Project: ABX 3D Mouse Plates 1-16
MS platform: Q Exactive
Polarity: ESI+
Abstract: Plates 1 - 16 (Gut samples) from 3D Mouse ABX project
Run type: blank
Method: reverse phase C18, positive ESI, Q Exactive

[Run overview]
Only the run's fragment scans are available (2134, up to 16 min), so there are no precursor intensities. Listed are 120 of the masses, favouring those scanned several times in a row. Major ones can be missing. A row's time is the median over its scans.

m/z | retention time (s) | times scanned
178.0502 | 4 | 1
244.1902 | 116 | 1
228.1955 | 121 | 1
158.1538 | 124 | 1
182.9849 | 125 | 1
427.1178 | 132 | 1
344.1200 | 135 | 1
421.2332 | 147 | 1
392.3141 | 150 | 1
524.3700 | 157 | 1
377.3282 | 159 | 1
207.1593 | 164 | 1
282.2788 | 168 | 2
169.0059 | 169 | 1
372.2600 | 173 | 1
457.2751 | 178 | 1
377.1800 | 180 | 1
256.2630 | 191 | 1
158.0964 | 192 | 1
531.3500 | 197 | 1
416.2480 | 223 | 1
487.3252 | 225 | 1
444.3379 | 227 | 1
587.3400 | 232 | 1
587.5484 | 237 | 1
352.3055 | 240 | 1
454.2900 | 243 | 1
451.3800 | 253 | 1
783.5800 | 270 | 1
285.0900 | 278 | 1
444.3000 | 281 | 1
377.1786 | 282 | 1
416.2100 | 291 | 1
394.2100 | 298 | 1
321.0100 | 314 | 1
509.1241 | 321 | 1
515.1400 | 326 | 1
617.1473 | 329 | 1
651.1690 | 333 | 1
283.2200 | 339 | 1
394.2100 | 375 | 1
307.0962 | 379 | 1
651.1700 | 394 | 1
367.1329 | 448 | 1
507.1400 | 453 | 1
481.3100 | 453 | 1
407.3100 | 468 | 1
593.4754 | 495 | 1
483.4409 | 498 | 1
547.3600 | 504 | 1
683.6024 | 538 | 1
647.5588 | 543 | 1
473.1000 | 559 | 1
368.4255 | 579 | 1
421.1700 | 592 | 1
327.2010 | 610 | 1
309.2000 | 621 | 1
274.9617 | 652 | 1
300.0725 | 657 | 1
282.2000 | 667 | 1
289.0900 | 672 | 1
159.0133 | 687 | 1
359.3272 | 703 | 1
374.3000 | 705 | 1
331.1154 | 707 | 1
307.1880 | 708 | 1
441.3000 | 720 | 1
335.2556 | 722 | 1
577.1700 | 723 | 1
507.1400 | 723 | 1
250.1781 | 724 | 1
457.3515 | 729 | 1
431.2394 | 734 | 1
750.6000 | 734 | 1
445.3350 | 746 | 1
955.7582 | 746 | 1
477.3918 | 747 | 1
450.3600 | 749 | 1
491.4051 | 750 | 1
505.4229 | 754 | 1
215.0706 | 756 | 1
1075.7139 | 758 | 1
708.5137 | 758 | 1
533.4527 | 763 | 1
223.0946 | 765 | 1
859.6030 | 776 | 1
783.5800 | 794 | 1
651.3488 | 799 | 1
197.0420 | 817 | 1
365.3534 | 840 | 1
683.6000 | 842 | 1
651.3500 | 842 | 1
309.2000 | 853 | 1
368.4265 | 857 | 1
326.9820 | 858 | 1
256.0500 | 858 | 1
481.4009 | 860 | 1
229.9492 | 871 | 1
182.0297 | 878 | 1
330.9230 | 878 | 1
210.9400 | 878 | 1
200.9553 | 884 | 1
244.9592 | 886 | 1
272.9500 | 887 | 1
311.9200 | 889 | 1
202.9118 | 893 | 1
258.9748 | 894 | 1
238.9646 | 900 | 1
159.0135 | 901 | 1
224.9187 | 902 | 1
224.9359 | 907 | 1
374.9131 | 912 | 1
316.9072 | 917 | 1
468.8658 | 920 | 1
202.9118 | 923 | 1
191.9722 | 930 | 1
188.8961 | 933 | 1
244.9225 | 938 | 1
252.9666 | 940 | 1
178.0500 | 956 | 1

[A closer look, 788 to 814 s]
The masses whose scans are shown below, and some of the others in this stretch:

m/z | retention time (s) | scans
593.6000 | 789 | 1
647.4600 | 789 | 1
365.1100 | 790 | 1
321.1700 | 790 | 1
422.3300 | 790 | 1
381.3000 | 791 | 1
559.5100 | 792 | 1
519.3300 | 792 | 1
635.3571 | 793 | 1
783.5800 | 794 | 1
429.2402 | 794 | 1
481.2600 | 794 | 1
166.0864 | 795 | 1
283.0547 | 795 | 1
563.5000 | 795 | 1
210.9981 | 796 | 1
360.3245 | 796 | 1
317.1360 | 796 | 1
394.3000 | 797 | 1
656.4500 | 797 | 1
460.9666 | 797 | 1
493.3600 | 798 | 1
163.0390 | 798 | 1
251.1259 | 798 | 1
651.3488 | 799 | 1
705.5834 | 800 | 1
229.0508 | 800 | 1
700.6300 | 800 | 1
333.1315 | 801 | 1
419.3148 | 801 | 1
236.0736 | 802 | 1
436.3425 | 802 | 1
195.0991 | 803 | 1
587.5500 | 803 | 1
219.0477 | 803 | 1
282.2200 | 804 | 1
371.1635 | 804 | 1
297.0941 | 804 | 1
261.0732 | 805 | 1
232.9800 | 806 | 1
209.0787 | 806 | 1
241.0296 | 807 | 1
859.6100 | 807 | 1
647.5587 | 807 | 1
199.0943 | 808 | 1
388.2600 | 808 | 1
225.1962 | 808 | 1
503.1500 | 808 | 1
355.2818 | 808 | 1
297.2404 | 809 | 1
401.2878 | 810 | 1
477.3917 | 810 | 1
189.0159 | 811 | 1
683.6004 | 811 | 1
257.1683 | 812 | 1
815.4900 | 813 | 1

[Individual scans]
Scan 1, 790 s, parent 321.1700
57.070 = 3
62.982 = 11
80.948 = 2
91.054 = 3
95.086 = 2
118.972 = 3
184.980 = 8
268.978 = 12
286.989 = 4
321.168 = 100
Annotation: Fragments with one fitting formula: 95.086 C7H11+, 91.054 C7H7+, 57.070 C4H9+.

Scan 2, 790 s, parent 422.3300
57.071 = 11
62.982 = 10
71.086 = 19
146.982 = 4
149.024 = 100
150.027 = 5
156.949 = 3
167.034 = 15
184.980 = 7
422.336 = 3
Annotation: Fragment formulas: 167.034 C8H7O4+, 149.024 C8H5O3+, 71.086 C5H11+, 57.071 C4H9+. Likely formula C25H40O4 ([M+NH4]+, ion C25H44NO4+). Confidence 0.92.

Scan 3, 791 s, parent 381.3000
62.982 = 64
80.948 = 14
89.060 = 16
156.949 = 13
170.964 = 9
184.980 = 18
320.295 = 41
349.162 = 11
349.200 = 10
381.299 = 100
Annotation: Fragments with one fitting formula: 89.060 C4H9O2+.

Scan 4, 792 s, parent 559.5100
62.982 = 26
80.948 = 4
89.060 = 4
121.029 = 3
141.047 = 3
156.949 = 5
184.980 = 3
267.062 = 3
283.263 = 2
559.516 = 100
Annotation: Fragments with one fitting formula: 89.060 C4H9O2+.

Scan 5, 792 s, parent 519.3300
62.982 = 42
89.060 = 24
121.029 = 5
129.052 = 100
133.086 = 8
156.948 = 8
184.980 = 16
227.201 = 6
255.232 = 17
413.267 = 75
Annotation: Assigned product ions: 255.232 C16H31O2+, 227.201 C14H27O2+, 129.052 C4H10NaO3+. Tentative composition C28H48NaO7+. Confidence 0.53.

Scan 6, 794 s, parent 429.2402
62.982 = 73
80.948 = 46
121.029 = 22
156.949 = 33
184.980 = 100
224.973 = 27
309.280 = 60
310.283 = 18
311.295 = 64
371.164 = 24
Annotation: No confident match or formula.

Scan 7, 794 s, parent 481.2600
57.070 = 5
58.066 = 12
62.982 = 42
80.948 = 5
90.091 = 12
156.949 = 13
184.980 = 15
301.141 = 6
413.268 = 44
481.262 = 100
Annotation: Fragments with one fitting formula: 90.091 C4H12NO+, 58.066 C3H8N+, 57.070 C4H9+.

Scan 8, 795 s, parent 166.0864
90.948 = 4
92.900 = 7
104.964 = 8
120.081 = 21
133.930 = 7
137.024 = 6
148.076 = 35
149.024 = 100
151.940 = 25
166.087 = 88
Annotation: Precursor loses H2O to 148.076, CH2O2 to 120.081. Assigned product ions: 148.076 C9H10NO+, 120.081 C8H10N+. Likely formula C9H11NO2 ([M+H]+, ion C9H12NO2+).

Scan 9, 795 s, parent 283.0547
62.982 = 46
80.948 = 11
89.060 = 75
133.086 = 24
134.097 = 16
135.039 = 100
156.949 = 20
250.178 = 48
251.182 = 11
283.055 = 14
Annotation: Fragments with one fitting formula: 89.060 C4H9O2+.

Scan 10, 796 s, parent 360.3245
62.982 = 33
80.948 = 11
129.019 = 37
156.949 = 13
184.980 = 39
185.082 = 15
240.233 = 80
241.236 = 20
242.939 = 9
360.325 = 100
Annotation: Not annotated.

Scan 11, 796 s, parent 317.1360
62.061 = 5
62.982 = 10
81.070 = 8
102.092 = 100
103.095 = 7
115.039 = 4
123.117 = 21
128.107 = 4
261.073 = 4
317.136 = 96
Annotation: Fragments with one fitting formula: 123.117 C9H15+, 81.070 C6H9+, 62.061 C2H8NO+.

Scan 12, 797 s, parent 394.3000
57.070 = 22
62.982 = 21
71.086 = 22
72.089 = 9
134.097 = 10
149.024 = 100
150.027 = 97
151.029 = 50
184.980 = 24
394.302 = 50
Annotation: Fragments with one fitting formula: 134.097 C9H12N+, 71.086 C5H11+, 57.070 C4H9+.

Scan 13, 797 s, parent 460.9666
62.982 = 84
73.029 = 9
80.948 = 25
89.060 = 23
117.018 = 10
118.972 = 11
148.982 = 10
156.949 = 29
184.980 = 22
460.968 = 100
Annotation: Reads as inorganic or metal-containing ion. Confidence 0.80.

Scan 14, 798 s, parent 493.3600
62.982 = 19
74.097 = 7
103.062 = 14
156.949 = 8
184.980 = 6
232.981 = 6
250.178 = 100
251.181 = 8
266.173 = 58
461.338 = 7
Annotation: Fragments with one fitting formula: 74.097 C4H12N+.

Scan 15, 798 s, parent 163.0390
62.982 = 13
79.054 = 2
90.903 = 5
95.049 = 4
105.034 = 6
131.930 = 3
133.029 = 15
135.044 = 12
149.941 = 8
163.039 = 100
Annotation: Peaks explained: 135.044 C8H7O2+, 133.029 C8H5O2+, 105.034 C7H5O+, 79.054 C6H7+. The ion is C9H7O3+. Confidence 1.00.

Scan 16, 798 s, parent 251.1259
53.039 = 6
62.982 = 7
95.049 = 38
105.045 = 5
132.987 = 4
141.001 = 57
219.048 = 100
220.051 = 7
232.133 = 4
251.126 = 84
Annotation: Fragments with one fitting formula: 105.045 C6H5N2+, 53.039 C4H5+.

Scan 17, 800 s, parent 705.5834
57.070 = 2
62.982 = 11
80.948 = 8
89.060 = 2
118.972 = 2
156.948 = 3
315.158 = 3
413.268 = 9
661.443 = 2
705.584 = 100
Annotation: Fragments with one fitting formula: 89.060 C4H9O2+, 57.070 C4H9+.

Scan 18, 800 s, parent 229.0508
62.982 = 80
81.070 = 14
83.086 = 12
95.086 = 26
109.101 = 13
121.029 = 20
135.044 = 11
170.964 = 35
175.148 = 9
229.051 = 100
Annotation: Not annotated.

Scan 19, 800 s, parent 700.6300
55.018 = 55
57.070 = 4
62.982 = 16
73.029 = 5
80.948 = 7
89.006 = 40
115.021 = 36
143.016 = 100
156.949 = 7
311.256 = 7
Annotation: Fragments with one fitting formula: 73.029 C3H5O2+, 55.018 C3H3O+.

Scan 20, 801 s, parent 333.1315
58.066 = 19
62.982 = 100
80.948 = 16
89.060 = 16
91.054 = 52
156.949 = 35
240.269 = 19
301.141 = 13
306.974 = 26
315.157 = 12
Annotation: Fragments with one fitting formula: 91.054 C7H7+, 89.060 C4H9O2+, 58.066 C3H8N+.

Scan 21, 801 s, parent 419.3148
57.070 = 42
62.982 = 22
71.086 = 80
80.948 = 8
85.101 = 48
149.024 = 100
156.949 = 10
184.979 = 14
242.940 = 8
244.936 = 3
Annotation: Assigned product ions: 149.024 C8H5O3+, 85.101 C6H13+, 71.086 C5H11+, 57.070 C4H9+. Likely formula C26H42O4 ([M+H]+, ion C26H43O4+). Confidence 0.96. Class: Benzene and substituted derivatives.

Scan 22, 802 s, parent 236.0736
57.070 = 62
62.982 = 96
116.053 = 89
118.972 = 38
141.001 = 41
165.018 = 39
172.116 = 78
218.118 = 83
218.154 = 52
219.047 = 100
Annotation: Precursor loses NH3 to 219.047. Assigned ions: 219.047 C12H11O2S+, 141.001 C6H5O2S+, 116.053 C5H10NS+, 57.070 C4H9+. Tentative composition C12H14NO2S+.

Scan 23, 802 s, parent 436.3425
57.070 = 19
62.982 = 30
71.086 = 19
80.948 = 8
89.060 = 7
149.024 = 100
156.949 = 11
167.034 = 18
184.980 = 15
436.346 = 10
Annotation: Assigned ions: 149.024 C8H5O3+, 71.086 C5H11+. The ion is C26H46NO4+. Confidence 1.00.

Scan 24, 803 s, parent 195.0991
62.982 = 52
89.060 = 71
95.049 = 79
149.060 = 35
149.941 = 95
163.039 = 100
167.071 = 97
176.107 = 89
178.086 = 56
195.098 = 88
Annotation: Tentative composition C9H16NaO3+. The call may need more than this one scan.

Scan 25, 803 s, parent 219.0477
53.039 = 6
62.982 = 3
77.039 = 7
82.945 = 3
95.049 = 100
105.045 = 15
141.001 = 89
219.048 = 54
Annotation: Precursor loses C6H6 to 141.001. Assigned product ions: 141.001 C6H5O2S+, 95.049 C6H7O+, 77.039 C6H5+. [M+H]+ of C12H10O2S, probably Diphenylsulfone, O=S(=O)(c1ccccc1)c1ccccc1. Confidence 0.90.
Ranked candidates for C12H10O2S [M+H]+: Diphenylsulfone, O=S(=O)(c1ccccc1)c1ccccc1, p=0.90; something else, p=0.10

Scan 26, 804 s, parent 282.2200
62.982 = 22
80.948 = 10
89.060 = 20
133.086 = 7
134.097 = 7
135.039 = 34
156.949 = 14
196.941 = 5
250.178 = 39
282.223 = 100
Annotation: Fragments with one fitting formula: 134.097 C9H12N+.

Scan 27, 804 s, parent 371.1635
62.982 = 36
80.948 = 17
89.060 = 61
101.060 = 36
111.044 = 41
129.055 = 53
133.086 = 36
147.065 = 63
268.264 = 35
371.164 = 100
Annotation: Fragments with one fitting formula: 89.060 C4H9O2+.

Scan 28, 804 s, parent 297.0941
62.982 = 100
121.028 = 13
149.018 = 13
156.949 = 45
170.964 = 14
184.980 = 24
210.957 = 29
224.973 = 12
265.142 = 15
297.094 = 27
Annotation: Unassigned.

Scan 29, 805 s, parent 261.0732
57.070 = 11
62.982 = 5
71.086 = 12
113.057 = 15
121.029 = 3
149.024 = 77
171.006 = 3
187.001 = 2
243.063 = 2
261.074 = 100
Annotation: Assigned ions: 149.024 C8H5O3+, 113.057 C4H10NaO2+, 71.086 C5H11+, 57.070 C4H9+. Likely formula C12H14O5 ([M+Na]+, ion C12H14NaO5+). Confidence 0.97. Class: Benzene and substituted derivatives.

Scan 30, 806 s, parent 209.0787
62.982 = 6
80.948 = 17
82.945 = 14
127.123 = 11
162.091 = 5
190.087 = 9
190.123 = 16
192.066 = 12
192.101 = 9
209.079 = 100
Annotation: No confident match or formula.

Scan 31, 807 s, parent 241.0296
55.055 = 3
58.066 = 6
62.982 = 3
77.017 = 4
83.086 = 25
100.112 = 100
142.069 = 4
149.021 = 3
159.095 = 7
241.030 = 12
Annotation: The ion is C12H10NaO2S+. This ion alone may not settle the call. Some main peaks are unassigned, so the spectrum may be mixed.

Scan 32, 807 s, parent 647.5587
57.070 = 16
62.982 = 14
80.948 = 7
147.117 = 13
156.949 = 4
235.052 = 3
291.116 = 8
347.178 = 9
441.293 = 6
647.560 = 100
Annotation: Fragments with one fitting formula: 147.117 C11H15+, 57.070 C4H9+.

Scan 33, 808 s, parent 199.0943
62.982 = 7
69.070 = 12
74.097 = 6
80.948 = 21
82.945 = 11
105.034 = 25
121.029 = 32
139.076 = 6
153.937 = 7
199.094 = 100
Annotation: Fragments with one fitting formula: 69.070 C5H9+.

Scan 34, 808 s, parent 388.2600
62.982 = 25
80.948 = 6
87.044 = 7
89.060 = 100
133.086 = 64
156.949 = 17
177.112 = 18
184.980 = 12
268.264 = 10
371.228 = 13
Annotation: Fragments with one fitting formula: 89.060 C4H9O2+, 87.044 C4H7O2+. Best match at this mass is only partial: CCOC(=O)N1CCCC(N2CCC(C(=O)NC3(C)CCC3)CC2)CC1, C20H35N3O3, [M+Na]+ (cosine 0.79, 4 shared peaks).

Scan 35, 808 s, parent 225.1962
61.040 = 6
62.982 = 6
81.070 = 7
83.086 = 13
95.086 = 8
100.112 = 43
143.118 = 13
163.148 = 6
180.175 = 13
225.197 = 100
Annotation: Precursor loses CH3NO to 180.175. Assigned product ions: 143.118 C7H15N2O+, 100.112 C6H14N+. Tentatively Dicyclohexylurea, O=C(NC1CCCCC1)NC1CCCCC1 or a related isomer (C13H24N2O, [M+H]+). Confidence 0.69.
Ranked candidates for C13H24N2O [M+H]+: Dicyclohexylurea, O=C(NC1CCCCC1)NC1CCCCC1, p=0.37; something else, p=0.63

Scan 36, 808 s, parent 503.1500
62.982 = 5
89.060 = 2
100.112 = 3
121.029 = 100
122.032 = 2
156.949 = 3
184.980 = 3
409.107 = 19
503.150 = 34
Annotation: Tentative formulas, best first: C20H27N2O13+, score 0.10.

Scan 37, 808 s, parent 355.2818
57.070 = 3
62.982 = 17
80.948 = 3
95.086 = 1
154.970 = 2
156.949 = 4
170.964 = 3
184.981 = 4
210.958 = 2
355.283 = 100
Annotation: Fragments with one fitting formula: 95.086 C7H11+, 57.070 C4H9+.

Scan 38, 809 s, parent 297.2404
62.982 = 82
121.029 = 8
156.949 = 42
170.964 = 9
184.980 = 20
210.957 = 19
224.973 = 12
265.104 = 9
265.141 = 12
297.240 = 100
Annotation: No confident match or formula.

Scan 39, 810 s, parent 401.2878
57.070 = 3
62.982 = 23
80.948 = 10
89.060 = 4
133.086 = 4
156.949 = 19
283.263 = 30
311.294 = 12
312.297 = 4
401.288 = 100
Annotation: Fragments with one fitting formula: 89.060 C4H9O2+, 57.070 C4H9+.

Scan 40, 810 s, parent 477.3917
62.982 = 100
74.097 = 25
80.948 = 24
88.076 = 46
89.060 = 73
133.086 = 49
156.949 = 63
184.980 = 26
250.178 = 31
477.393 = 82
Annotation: Fragments with one fitting formula: 89.060 C4H9O2+, 88.076 C4H10NO+, 74.097 C4H12N+.

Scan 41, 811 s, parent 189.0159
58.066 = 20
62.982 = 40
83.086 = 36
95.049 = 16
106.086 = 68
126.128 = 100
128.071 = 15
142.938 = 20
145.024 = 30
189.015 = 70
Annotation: No annotation.

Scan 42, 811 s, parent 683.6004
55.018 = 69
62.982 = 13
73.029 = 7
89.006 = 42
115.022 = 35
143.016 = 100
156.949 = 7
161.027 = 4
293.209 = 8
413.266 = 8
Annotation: Fragments with one fitting formula: 73.029 C3H5O2+, 55.018 C3H3O+. Tentative formulas, best first: C42H83O4S+, score 0.19.

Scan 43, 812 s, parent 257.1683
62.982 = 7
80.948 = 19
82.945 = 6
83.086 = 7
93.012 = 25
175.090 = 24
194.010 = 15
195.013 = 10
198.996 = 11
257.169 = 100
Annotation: Assigned product ions: 175.090 C7H15N2OS+, 83.086 C6H11+. Tentative composition C13H25N2OS+.

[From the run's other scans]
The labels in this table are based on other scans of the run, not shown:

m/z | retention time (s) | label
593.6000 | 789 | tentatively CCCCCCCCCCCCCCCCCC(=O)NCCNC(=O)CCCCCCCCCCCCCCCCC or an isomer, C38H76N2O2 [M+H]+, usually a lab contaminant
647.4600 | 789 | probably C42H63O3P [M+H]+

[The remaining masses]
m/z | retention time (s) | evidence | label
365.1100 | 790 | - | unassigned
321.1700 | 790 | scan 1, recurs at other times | unassigned (perhaps background, or a peak's tail)
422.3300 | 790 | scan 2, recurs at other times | probably C25H40O4 [M+NH4]+ (perhaps background, or a peak's tail)
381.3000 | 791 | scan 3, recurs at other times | unassigned (perhaps background, or a peak's tail)
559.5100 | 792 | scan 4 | unassigned
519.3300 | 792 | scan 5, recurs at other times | tentatively C28H48NaO7+ (perhaps background, or a peak's tail)
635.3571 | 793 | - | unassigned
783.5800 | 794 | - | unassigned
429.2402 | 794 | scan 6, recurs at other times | unassigned (perhaps background, or a peak's tail)
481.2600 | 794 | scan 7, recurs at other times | unassigned (perhaps background, or a peak's tail)
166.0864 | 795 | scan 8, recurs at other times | probably C9H11NO2 [M+H]+ (perhaps background, or a peak's tail)
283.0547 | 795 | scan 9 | unassigned
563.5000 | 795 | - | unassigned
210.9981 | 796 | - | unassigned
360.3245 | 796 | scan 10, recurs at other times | unassigned (perhaps background, or a peak's tail)
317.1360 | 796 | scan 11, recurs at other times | unassigned (perhaps background, or a peak's tail)
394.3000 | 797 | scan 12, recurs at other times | unassigned (perhaps background, or a peak's tail)
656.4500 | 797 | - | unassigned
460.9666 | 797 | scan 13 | probably an inorganic or metal-containing ion
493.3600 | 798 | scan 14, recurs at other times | unassigned (perhaps background, or a peak's tail)
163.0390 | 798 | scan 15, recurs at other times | C9H7O3+ (perhaps background, or a peak's tail)
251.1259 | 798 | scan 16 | unassigned
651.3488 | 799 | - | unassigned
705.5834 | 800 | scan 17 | unassigned
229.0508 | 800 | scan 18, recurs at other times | unassigned (perhaps background, or a peak's tail)
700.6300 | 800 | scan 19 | unassigned
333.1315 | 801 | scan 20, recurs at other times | unassigned (perhaps background, or a peak's tail)
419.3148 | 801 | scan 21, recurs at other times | probably C26H42O4 [M+H]+ (perhaps background, or a peak's tail)
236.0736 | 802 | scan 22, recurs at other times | tentatively C12H14NO2S+ (perhaps background, or a peak's tail)
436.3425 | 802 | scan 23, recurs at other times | C26H46NO4+ (perhaps background, or a peak's tail)
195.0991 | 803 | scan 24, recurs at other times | tentatively C9H16NaO3+ (perhaps background, or a peak's tail)
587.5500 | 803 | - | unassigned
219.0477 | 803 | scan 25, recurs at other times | likely Diphenylsulfone, C12H10O2S [M+H]+, usually a lab contaminant (perhaps background, or a peak's tail)
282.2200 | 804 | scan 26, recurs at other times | unassigned (perhaps background, or a peak's tail)
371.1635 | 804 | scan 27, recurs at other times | unassigned (perhaps background, or a peak's tail)
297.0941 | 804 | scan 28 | unassigned
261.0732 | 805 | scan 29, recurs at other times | probably C12H14O5 [M+Na]+ (perhaps background, or a peak's tail)
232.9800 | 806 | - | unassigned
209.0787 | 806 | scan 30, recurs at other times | unassigned (perhaps background, or a peak's tail)
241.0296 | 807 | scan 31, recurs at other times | probably C12H10NaO2S+ (the spectrum may be mixed) (perhaps background, or a peak's tail)
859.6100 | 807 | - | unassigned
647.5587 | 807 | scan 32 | unassigned
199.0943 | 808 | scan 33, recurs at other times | unassigned (perhaps background, or a peak's tail)
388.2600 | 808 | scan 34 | unassigned
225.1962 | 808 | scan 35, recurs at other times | tentatively Dicyclohexylurea or an isomer, C13H24N2O [M+H]+, usually a lab contaminant (perhaps background, or a peak's tail)
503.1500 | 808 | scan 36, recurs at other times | unassigned (perhaps background, or a peak's tail)
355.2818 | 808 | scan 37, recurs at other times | unassigned (perhaps background, or a peak's tail)
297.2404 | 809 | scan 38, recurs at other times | unassigned (perhaps background, or a peak's tail)
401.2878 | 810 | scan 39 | unassigned
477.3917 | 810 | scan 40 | unassigned
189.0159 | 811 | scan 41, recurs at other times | unassigned (perhaps background, or a peak's tail)
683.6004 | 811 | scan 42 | unassigned
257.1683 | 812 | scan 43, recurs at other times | tentatively C13H25N2OS+ (perhaps background, or a peak's tail)
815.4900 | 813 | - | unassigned